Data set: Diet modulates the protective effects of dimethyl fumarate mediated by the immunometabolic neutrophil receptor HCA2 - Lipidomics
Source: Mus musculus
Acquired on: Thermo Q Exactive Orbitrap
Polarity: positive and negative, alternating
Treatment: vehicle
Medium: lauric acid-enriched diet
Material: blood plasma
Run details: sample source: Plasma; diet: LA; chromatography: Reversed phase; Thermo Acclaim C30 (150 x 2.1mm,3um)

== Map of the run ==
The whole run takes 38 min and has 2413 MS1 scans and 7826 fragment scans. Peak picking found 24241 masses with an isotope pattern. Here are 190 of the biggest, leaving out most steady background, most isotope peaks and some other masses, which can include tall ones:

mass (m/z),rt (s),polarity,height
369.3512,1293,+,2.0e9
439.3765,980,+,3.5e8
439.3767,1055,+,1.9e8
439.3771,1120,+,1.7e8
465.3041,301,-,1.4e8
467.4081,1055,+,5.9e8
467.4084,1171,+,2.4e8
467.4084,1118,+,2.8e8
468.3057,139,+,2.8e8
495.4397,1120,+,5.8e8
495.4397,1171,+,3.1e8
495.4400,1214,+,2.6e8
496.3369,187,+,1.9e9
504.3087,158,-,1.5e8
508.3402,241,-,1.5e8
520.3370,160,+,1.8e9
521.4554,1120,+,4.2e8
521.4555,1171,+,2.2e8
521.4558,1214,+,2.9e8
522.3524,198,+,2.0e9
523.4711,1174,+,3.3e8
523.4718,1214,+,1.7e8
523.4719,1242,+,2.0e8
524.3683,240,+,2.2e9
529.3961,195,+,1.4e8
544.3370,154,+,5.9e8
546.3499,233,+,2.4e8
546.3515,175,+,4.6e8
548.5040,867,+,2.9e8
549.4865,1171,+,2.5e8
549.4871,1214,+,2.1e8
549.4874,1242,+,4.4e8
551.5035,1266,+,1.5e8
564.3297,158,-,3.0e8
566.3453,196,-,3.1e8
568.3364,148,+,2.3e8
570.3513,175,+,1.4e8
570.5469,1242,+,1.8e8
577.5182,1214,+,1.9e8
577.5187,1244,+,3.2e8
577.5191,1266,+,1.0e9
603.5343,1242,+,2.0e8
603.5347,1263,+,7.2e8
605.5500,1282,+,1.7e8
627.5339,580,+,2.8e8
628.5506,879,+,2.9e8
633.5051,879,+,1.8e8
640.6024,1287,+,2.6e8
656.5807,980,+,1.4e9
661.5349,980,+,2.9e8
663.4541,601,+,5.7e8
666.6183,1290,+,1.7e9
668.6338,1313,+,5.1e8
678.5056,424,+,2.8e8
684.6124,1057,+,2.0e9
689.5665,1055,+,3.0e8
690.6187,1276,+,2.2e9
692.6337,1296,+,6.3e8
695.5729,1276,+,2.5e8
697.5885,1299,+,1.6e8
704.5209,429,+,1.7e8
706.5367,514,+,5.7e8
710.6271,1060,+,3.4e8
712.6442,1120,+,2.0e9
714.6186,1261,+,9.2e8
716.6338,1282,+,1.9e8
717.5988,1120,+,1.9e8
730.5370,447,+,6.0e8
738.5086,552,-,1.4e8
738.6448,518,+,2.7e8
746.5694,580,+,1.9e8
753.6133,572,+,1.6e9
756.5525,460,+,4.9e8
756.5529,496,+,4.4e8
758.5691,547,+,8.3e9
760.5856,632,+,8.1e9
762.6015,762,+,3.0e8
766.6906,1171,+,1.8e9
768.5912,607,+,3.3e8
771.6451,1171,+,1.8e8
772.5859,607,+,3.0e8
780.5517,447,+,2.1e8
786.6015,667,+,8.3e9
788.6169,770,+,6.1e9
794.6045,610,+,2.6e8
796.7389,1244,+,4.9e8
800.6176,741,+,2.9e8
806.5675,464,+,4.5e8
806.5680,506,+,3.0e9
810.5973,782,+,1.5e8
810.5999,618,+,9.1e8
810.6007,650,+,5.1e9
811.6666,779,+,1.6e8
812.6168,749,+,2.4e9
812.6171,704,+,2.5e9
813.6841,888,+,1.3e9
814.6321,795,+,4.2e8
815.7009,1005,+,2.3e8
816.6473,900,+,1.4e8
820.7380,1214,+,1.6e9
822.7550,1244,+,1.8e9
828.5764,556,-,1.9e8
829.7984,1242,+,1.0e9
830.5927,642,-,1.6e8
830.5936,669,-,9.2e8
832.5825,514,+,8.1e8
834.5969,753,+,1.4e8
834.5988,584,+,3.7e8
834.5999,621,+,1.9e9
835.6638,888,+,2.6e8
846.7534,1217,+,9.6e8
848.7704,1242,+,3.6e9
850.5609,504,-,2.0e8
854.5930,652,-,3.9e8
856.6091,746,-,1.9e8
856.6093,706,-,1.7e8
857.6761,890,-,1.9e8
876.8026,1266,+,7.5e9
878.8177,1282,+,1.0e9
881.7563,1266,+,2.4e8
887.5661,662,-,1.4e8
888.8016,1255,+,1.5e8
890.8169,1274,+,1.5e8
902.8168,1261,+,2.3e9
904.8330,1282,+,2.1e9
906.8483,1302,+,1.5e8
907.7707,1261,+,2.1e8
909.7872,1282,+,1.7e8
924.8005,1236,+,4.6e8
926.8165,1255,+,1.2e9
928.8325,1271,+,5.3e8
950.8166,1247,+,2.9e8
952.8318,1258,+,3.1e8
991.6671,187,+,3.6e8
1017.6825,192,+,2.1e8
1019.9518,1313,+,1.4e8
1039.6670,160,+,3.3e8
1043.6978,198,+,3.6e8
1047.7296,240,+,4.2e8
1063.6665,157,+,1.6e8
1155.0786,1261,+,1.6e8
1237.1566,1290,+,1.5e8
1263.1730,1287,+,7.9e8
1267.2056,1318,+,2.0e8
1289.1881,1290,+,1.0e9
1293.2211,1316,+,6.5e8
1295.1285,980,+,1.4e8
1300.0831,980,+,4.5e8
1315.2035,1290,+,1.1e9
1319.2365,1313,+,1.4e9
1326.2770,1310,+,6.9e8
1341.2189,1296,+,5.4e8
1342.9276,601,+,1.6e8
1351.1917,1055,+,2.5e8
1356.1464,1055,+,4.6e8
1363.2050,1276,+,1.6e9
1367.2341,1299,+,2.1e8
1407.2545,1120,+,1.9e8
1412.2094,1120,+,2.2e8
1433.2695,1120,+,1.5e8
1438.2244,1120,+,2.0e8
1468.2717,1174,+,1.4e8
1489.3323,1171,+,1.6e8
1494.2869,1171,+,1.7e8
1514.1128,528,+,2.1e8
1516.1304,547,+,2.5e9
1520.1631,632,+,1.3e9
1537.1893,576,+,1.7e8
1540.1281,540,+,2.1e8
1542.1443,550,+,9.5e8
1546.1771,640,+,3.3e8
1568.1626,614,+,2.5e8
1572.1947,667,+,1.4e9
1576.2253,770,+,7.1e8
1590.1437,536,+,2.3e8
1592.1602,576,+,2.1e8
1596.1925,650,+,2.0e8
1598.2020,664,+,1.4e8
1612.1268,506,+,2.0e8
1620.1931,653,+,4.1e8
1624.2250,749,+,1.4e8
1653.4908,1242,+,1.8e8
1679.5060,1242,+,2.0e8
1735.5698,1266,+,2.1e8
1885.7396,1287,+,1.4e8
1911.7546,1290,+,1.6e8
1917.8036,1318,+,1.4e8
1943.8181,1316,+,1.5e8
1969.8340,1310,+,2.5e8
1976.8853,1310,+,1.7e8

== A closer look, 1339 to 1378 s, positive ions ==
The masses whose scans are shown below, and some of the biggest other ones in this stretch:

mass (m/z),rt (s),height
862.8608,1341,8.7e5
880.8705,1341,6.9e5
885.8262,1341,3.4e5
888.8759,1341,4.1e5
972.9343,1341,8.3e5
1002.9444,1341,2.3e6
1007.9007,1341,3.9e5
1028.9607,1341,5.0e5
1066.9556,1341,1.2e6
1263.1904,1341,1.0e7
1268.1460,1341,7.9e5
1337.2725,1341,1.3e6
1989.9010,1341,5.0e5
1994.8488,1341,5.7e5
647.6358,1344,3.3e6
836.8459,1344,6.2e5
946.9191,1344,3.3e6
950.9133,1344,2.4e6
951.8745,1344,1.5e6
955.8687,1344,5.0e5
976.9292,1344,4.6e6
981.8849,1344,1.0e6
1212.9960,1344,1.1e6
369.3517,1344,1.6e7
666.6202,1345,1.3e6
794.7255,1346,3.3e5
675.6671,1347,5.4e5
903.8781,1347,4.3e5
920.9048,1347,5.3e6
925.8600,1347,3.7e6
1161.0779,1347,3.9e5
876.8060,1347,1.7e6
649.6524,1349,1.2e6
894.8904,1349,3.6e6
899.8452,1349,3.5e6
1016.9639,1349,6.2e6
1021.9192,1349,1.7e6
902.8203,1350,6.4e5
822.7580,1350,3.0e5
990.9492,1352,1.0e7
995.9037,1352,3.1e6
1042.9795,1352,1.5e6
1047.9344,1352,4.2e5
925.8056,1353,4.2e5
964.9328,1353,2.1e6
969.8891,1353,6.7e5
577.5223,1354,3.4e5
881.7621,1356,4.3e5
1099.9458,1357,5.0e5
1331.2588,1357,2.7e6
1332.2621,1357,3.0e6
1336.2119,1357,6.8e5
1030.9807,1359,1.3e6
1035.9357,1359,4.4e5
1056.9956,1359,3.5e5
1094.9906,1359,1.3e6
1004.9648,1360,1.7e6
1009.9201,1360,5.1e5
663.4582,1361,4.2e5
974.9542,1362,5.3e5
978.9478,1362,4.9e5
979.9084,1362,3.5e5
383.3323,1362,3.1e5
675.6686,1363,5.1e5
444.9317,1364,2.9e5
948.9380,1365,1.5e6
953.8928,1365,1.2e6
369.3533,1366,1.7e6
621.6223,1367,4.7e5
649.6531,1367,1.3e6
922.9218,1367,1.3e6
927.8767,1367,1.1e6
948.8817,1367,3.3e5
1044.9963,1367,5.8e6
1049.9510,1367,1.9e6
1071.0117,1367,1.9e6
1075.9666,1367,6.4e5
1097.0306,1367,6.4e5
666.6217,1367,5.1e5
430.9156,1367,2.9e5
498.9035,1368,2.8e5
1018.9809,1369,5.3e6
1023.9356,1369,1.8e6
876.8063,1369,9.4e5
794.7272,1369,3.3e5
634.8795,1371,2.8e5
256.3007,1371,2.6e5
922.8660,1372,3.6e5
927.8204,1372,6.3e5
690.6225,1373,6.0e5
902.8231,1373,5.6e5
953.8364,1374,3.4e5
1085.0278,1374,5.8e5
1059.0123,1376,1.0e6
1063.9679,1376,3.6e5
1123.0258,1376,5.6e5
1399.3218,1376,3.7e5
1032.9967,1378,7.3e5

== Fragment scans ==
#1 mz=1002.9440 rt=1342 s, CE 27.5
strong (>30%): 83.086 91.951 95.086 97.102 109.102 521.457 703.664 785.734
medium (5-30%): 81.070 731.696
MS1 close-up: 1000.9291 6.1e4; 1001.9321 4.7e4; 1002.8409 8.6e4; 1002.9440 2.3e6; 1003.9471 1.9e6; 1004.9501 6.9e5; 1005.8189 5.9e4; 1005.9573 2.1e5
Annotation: Ion formula C64H124NO6+; adduct and structure open.
Annotated peaks: m/z 81.070 C6H9+; m/z 83.086 C6H11+; m/z 95.086 C7H11+; m/z 97.102 C7H13+; m/z 109.102 C8H13+; m/z 703.664 C46H87O4+; m/z 731.696 C48H91O4+

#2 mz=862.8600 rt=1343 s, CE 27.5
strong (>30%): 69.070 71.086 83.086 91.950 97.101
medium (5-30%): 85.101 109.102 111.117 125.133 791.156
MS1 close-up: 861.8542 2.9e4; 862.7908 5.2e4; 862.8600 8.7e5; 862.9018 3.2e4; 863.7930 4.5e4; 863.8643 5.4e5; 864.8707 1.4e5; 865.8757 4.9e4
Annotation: Small ions: 125.133 C9H17+, 111.117 C8H15+, 109.102 C8H13+, 97.101 C7H13+, 85.101 C6H13+, 83.086 C6H11+, 71.086 C5H11+, 69.070 C5H9+. Formula: undetermined. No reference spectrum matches.

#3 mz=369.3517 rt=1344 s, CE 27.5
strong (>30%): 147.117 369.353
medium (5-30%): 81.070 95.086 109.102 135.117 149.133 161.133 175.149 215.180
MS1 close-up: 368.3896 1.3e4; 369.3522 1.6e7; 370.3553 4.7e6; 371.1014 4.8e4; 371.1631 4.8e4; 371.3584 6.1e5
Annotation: Ion formula C27H45+; adduct and structure open. Likely class: Steroids and steroid derivatives. Possibly formed in the source.
Annotated peaks: m/z 81.070 C6H9+; m/z 95.086 C7H11+; m/z 109.102 C8H13+; m/z 135.117 C10H15+; m/z 147.117 C11H15+; m/z 149.133 C11H17+; m/z 161.133 C12H17+; m/z 175.149 C13H19+; m/z 215.180 C16H23+; m/z 369.353 C27H45+ (precursor)

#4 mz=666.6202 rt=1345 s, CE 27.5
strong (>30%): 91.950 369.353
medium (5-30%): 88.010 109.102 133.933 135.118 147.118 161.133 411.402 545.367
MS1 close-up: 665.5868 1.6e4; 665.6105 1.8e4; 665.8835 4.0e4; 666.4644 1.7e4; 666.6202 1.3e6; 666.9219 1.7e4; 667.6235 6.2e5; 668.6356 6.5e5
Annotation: [M+NH4]+ of CE 18:2, C45H76O2 (rule-based lipid annotation).
Annotated peaks: m/z 109.102 C8H13+; m/z 135.118 C10H15+; m/z 147.118 C11H15+; m/z 161.133 C12H17+; m/z 369.353 C27H45+; m/z 411.402 C30H51+

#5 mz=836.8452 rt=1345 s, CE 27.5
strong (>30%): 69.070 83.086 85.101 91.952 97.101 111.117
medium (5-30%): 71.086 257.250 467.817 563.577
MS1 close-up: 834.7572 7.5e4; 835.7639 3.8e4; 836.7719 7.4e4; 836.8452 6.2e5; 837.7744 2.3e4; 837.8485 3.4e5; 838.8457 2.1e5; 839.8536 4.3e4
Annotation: Small ions: 111.117 C8H15+, 97.101 C7H13+, 85.101 C6H13+, 83.086 C6H11+, 71.086 C5H11+, 69.070 C5H9+. Formula: undetermined. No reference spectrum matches.

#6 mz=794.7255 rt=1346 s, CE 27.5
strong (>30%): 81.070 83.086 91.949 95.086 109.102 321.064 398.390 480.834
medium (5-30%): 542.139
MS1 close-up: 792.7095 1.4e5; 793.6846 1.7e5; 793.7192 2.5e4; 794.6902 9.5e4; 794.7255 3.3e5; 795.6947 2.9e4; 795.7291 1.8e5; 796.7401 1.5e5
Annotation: Ion formula C49H96NO6+; adduct and structure open. This scan alone may not settle the call.

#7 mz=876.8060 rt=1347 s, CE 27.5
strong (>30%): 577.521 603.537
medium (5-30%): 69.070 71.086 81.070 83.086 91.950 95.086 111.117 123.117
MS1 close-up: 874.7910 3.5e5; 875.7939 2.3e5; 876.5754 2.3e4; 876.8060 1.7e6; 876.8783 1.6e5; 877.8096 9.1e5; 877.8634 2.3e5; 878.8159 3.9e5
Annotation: Lipid: TG 52:2 (C55H102O6, [M+NH4]+). Sum composition; the individual chains are not resolved.
Annotated peaks: m/z 69.070 C5H9+; m/z 71.086 C5H11+; m/z 81.070 C6H9+; m/z 83.086 C6H11+; m/z 95.086 C7H11+; m/z 111.117 C8H15+; m/z 123.117 C9H15+; m/z 577.521 C37H69O4+; m/z 603.537 C39H71O4+

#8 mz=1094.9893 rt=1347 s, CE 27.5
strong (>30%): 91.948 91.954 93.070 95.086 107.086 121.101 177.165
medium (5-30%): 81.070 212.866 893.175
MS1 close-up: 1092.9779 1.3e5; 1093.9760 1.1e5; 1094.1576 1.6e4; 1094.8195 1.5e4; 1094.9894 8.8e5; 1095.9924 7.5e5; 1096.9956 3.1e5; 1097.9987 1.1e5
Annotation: Small ions: 121.101 C9H13+, 107.086 C8H11+, 95.086 C7H11+, 93.070 C7H9+, 81.070 C6H9+. Formula: undetermined. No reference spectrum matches.

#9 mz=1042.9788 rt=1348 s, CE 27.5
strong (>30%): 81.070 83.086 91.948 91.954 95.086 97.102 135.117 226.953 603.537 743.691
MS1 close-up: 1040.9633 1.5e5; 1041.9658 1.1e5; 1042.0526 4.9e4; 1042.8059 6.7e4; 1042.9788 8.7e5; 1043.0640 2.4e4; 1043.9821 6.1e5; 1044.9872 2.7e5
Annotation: Tentative composition C67H128NO6+.
Annotated peaks: m/z 81.070 C6H9+; m/z 83.086 C6H11+; m/z 95.086 C7H11+; m/z 97.102 C7H13+; m/z 135.117 C10H15+; m/z 603.537 C39H71O4+; m/z 743.691 C49H91O4+

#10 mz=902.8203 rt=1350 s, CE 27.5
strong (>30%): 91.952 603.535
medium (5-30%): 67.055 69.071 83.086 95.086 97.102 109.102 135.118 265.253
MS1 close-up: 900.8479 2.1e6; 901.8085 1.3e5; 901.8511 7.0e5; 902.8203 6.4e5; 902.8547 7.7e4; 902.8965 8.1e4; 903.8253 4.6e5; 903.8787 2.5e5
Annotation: Lipid: TG 54:3 (C57H104O6, [M+NH4]+).
Annotated peaks: m/z 67.055 C5H7+; m/z 69.071 C5H9+; m/z 83.086 C6H11+; m/z 95.086 C7H11+; m/z 97.102 C7H13+; m/z 109.102 C8H13+; m/z 135.118 C10H15+; m/z 265.253 C18H33O+; m/z 603.535 C39H71O4+

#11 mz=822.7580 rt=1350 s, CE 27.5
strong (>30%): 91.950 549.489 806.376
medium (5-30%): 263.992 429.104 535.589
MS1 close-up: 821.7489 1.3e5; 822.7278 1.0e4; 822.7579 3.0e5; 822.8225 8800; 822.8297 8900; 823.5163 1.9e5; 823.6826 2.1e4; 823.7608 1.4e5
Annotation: Tentative composition C51H100NO6+. This scan alone may not settle the call. Some main peaks are unassigned, so the spectrum may be mixed.

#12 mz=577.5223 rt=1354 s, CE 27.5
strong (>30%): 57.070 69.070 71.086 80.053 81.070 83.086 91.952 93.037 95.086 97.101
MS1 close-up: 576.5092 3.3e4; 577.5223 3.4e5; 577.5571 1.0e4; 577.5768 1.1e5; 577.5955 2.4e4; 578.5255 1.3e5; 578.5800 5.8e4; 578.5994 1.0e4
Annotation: Tentative composition C37H69O4+. This scan alone may not settle the call.
Annotated peaks: m/z 57.070 C4H9+; m/z 69.070 C5H9+; m/z 71.086 C5H11+; m/z 81.070 C6H9+; m/z 83.086 C6H11+; m/z 95.086 C7H11+; m/z 97.101 C7H13+

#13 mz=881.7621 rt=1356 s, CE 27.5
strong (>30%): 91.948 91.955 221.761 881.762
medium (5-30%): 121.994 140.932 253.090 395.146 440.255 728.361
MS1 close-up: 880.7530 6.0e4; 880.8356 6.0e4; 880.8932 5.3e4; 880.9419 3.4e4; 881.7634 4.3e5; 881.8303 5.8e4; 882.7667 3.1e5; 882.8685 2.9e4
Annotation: Tentative composition C55H102NaO6+. This ion alone may not settle the call. Some main peaks are unassigned, so the spectrum may be mixed.

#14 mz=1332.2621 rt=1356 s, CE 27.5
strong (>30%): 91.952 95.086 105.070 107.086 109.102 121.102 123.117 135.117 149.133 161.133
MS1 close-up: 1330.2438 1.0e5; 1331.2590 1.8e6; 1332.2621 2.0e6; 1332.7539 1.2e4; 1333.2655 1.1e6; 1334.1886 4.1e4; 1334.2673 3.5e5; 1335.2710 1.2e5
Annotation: Small ions: 161.133 C12H17+, 149.133 C11H17+, 135.117 C10H15+, 123.117 C9H15+, 121.102 C9H13+, 109.102 C8H13+, 107.086 C8H11+, 105.070 C8H9+, 95.086 C7H11+. Formula: undetermined. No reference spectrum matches.

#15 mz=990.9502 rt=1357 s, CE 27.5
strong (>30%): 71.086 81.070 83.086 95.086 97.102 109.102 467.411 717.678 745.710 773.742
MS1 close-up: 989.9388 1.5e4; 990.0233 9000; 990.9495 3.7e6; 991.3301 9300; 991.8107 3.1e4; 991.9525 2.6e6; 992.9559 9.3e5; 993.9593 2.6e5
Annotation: Tentative composition C63H124NO6+.
Annotated peaks: m/z 71.086 C5H11+; m/z 81.070 C6H9+; m/z 83.086 C6H11+; m/z 95.086 C7H11+; m/z 97.102 C7H13+; m/z 109.102 C8H13+; m/z 467.411 C29H55O4+; m/z 717.678 C47H89O4+; m/z 745.710 C49H93O4+; m/z 773.742 C51H97O4+

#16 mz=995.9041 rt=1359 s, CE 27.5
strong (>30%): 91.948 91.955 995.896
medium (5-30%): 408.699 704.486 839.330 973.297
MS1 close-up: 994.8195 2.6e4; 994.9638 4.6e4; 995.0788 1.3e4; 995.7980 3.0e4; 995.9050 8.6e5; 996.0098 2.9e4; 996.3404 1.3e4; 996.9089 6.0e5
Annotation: Tentative composition C63H120NaO6+. This ion alone may not settle the call. Some main peaks are unassigned, so the spectrum may be mixed.

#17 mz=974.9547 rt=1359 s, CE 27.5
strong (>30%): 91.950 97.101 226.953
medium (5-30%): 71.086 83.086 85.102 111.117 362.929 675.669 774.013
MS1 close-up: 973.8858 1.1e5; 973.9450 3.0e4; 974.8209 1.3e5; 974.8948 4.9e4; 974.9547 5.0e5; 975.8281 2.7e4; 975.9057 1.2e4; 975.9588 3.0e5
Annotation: Small ions: 111.117 C8H15+, 97.101 C7H13+, 85.102 C6H13+, 83.086 C6H11+, 71.086 C5H11+. Formula: undetermined. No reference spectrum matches.

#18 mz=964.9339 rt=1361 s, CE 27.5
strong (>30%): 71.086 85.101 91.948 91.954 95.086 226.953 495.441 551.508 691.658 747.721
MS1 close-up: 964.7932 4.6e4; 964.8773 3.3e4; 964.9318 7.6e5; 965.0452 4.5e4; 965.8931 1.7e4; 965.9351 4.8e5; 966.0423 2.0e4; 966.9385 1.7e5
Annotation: Ion formula C61H122NO6+; adduct and structure open. Likely class: Glycerolipids. This scan alone may not settle the call.
Annotated peaks: m/z 71.086 C5H11+; m/z 85.101 C6H13+; m/z 95.086 C7H11+; m/z 495.441 C31H59O4+; m/z 551.508 C35H67O4+; m/z 691.658 C45H87O4+; m/z 747.721 C49H95O4+

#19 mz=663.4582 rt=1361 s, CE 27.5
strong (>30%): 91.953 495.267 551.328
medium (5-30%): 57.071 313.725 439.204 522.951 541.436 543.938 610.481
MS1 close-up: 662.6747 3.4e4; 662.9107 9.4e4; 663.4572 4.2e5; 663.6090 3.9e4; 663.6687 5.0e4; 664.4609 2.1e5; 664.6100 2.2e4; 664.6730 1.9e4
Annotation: [M+H]+ of C42H63O4P; probably Tris(2,4-di-tert-butylphenyl)phosphate, CC(C)(C)c1ccc(OP(=O)(Oc2ccc(C(C)(C)C)cc2C(C)(C)C)Oc2ccc(C(C)(C)C)cc2C(C)(C)C)c(C(C)(C)C)c1 or a near isomer.
Possible structures for C42H63O4P [M+H]+ (probability): Tris(2,4-di-tert-butylphenyl)phosphate, CC(C)(C)c1ccc(OP(=O)(Oc2ccc(C(C)(C)C)cc2C(C)(C)C)Oc2ccc(C(C)(C)C)cc2C(C)(C)C)c(C(C)(C)C)c1 37%; tris(3,5-ditert-butylphenyl) phosphate, CC(C)(C)c1cc(OP(=O)(Oc2cc(C(C)(C)C)cc(C(C)(C)C)c2)Oc2cc(C(C)(C)C)cc(C(C)(C)C)c2)cc(C(C)(C)C)c1 4%; something else 59%
Annotated peaks: m/z 57.071 C4H9+; m/z 439.204 C26H32O4P+; m/z 495.267 C30H40O4P+; m/z 551.328 C34H48O4P+

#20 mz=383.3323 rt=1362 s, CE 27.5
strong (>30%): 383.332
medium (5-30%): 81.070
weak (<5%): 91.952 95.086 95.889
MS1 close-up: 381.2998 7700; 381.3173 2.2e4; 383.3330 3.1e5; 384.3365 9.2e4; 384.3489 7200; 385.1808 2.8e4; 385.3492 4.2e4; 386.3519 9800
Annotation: Tentative composition C27H43O+.
Annotated peaks: m/z 81.070 C6H9+; m/z 95.086 C7H11+; m/z 383.332 C27H43O+ (precursor)

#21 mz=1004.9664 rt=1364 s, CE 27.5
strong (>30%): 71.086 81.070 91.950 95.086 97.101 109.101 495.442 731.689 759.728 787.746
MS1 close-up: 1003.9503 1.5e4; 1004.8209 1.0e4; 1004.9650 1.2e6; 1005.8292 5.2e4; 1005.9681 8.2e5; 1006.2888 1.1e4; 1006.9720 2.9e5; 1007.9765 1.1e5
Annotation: Small ions: 97.101 C7H13+, 95.086 C7H11+, 81.070 C6H9+, 71.086 C5H11+. Formula: undetermined. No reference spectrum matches.

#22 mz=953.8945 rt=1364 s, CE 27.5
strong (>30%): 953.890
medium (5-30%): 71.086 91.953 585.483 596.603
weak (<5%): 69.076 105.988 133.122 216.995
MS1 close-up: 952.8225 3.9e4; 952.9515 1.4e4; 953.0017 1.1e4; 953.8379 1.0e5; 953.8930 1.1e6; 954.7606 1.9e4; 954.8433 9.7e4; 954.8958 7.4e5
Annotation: Small ions: 133.122 C7H17O2+, 71.086 C5H11+. Formula: undetermined. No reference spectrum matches.

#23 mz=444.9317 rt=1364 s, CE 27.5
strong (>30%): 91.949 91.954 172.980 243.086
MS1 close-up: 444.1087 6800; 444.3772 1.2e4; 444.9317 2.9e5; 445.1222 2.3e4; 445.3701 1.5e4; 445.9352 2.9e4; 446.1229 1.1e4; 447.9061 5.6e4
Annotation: Reads as inorganic or metal-containing ion. This scan alone may not settle the call.

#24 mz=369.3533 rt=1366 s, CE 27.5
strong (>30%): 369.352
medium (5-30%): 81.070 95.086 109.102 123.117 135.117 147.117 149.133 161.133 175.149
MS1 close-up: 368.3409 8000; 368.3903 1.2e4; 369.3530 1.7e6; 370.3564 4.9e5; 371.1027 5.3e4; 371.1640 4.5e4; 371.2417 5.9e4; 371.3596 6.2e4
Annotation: Ion formula C27H45+; adduct and structure open.
Annotated peaks: m/z 81.070 C6H9+; m/z 95.086 C7H11+; m/z 109.102 C8H13+; m/z 123.117 C9H15+; m/z 135.117 C10H15+; m/z 147.117 C11H15+; m/z 149.133 C11H17+; m/z 161.133 C12H17+; m/z 175.149 C13H19+; m/z 369.352 C27H45+ (precursor)

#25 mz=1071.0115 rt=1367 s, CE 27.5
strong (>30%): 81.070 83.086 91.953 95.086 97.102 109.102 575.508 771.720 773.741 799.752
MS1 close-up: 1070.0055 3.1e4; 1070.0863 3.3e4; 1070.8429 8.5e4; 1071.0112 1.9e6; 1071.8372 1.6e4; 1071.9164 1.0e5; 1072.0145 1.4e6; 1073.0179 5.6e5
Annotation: Small ions: 109.102 C8H13+, 97.102 C7H13+, 95.086 C7H11+, 83.086 C6H11+, 81.070 C6H9+. Formula: undetermined. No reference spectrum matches.

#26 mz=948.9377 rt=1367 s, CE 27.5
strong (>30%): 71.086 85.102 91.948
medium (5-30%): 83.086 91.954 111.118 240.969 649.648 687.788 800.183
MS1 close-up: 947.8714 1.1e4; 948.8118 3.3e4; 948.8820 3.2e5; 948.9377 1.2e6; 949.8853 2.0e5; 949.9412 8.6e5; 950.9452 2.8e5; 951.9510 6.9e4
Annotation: Small ions: 111.118 C8H15+, 85.102 C6H13+, 83.086 C6H11+, 71.086 C5H11+. Formula: undetermined. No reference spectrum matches.

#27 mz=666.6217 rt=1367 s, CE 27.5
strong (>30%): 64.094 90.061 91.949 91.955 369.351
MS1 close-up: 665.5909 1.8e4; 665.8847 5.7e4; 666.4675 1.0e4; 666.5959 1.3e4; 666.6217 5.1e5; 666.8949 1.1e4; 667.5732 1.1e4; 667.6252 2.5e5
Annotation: Level 3: CE 18:2 | C45H76O2 | [M+NH4]+. The chain is known only by its carbons and double bonds.
Annotated peaks: m/z 369.351 C27H45+

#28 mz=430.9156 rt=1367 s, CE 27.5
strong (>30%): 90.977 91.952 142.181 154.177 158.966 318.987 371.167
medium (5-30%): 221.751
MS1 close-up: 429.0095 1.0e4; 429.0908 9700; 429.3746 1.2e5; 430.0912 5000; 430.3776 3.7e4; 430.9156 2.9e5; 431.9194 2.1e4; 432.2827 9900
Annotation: Reads as salt cluster ion.

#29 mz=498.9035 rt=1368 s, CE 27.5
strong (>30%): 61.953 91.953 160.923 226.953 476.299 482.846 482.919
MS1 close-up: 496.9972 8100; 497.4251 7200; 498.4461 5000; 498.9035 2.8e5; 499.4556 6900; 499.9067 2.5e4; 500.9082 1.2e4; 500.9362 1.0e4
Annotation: Reads as salt cluster ion.

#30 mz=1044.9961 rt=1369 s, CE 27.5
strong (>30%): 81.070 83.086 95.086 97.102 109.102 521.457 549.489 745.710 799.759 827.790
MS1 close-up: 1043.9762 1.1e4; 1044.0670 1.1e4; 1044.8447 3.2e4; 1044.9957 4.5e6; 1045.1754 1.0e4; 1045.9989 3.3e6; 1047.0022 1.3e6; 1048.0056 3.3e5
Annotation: Small ions: 109.102 C8H13+, 97.102 C7H13+, 95.086 C7H11+, 83.086 C6H11+, 81.070 C6H9+. Formula: undetermined. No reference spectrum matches.

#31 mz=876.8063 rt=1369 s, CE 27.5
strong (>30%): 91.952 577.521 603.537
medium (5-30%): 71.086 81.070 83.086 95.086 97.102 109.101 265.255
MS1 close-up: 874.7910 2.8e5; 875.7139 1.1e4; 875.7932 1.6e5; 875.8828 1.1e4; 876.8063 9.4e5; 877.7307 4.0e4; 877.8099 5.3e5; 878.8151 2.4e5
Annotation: Tentative composition C55H106NO6+.
Annotated peaks: m/z 71.086 C5H11+; m/z 81.070 C6H9+; m/z 83.086 C6H11+; m/z 95.086 C7H11+; m/z 97.102 C7H13+; m/z 109.101 C8H13+; m/z 265.255 C18H33O+; m/z 577.521 C37H69O4+; m/z 603.537 C39H71O4+

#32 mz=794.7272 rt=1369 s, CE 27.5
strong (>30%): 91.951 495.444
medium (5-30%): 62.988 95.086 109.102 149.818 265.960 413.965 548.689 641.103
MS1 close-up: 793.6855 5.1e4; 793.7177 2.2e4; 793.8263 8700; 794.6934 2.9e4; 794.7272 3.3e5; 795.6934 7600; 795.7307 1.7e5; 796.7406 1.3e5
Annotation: Tentative composition C49H96NO6+. This scan alone may not settle the call. Some main peaks are unassigned, so the spectrum may be mixed.

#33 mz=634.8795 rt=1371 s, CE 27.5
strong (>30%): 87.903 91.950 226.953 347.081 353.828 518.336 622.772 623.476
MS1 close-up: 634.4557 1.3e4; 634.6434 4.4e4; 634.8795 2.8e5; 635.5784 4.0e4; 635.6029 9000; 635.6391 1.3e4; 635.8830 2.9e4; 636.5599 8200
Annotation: Reads as salt cluster ion.

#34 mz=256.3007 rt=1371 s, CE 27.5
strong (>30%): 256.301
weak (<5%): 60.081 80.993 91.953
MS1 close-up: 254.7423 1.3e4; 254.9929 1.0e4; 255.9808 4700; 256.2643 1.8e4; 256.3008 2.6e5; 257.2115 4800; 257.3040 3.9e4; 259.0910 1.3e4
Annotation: Tentative composition C17H38N+.

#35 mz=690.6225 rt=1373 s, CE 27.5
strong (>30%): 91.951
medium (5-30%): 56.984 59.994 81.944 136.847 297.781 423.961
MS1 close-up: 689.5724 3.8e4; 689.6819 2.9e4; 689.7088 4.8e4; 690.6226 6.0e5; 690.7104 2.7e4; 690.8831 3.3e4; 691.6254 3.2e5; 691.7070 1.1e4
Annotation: Reads as inorganic or metal-containing ion.

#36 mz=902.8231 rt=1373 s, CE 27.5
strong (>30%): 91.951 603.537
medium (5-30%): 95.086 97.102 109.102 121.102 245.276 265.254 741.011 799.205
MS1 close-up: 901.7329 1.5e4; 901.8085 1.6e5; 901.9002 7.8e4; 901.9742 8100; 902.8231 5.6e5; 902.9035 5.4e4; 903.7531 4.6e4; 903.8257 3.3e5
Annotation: Tentative composition C57H108NO6+.
Annotated peaks: m/z 95.086 C7H11+; m/z 97.102 C7H13+; m/z 109.102 C8H13+; m/z 121.102 C9H13+; m/z 265.254 C18H33O+; m/z 603.537 C39H71O4+

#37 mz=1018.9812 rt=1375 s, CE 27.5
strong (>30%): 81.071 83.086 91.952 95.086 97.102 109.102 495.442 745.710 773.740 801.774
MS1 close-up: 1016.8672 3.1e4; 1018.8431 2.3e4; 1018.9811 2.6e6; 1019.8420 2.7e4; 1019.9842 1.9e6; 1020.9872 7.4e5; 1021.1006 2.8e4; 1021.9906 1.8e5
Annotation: Small ions: 109.102 C8H13+, 97.102 C7H13+, 95.086 C7H11+, 83.086 C6H11+, 81.071 C6H9+. Formula: undetermined. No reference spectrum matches.

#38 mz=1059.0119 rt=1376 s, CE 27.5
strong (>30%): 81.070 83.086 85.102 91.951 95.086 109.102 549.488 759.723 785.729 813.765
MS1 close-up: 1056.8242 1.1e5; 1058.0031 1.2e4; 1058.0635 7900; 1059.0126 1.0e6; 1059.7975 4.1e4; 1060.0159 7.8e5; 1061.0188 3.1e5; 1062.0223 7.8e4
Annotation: Small ions: 109.102 C8H13+, 95.086 C7H11+, 85.102 C6H13+, 83.086 C6H11+, 81.070 C6H9+. Formula: undetermined. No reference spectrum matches.

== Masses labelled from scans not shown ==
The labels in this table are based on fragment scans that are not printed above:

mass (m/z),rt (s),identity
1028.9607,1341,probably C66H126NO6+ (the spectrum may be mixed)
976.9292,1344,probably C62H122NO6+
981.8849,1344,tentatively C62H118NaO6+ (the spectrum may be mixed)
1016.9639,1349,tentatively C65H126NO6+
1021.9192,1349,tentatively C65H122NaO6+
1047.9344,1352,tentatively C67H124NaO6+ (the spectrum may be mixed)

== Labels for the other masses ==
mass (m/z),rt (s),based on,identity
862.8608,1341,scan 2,unlabelled
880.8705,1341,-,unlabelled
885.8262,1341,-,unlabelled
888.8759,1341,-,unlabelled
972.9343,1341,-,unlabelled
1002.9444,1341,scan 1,C64H124NO6+
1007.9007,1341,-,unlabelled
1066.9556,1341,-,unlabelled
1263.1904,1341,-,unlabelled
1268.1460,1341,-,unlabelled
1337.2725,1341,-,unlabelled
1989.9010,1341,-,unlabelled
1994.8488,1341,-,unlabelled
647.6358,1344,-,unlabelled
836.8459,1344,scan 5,unlabelled
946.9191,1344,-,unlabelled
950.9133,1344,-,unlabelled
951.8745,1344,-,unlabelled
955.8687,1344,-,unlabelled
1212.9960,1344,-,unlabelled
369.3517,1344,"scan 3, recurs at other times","C27H45+ (perhaps background, or a peak's tail)"
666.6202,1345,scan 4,"CE 18:2, C45H76O2 [M+NH4]+"
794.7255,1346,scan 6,probably C49H96NO6+
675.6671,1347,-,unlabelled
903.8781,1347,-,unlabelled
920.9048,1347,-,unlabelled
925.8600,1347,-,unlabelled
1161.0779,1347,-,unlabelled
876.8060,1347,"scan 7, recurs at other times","TG 52:2, C55H102O6 [M+NH4]+ (perhaps background, or a peak's tail)"
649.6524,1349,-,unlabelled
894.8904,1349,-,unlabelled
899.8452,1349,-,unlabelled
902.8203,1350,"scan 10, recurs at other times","TG 54:3, C57H104O6 [M+NH4]+ (perhaps background, or a peak's tail)"
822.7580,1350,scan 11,tentatively C51H100NO6+ (the spectrum may be mixed)
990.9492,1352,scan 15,tentatively C63H124NO6+
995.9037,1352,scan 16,tentatively C63H120NaO6+ (the spectrum may be mixed)
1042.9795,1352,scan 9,tentatively C67H128NO6+
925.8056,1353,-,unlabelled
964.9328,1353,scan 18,probably C61H122NO6+
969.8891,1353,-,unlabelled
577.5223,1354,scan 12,tentatively C37H69O4+
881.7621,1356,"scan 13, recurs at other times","tentatively C55H102NaO6+ (the spectrum may be mixed) (perhaps background, or a peak's tail)"
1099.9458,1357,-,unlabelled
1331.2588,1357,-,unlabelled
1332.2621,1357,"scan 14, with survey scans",probably an isotope peak of 1331.2588
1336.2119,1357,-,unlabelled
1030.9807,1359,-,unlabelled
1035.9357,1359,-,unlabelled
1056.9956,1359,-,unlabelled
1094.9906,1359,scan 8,unlabelled
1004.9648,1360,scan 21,unlabelled
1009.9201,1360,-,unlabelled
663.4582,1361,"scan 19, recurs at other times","likely Tris(2,4-di-tert-butylphenyl)phosphate or an isomer, C42H63O4P [M+H]+, usually a lab contaminant (perhaps background, or a peak's tail)"
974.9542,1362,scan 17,unlabelled
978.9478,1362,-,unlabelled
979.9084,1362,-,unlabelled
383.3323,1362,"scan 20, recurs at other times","tentatively C27H43O+ (perhaps background, or a peak's tail)"
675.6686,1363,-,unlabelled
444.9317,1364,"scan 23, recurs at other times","probably an inorganic or metal-containing ion (perhaps background, or a peak's tail)"
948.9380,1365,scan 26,unlabelled
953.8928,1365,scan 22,unlabelled
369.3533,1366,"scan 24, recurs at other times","C27H45+ (perhaps background, or a peak's tail)"
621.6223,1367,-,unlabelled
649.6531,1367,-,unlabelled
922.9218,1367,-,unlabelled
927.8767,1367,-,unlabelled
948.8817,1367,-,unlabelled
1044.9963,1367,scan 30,unlabelled
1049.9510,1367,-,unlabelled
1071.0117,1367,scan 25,unlabelled
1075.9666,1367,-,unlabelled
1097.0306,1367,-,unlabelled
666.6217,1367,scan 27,"CE 18:2, C45H76O2 [M+NH4]+"
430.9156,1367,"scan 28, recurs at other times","probably a salt cluster ion (perhaps background, or a peak's tail)"
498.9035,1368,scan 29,probably a salt cluster ion
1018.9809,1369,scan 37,unlabelled
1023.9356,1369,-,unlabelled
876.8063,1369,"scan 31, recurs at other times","tentatively C55H106NO6+ (perhaps background, or a peak's tail)"
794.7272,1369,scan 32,tentatively C49H96NO6+ (the spectrum may be mixed)
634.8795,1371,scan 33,probably a salt cluster ion
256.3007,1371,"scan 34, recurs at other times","tentatively C17H38N+ (perhaps background, or a peak's tail)"
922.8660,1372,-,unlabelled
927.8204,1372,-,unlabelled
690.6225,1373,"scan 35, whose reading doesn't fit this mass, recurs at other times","unlabelled (perhaps background, or a peak's tail)"
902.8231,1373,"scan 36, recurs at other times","tentatively C57H108NO6+ (perhaps background, or a peak's tail)"
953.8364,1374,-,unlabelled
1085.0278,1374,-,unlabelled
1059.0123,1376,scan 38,unlabelled
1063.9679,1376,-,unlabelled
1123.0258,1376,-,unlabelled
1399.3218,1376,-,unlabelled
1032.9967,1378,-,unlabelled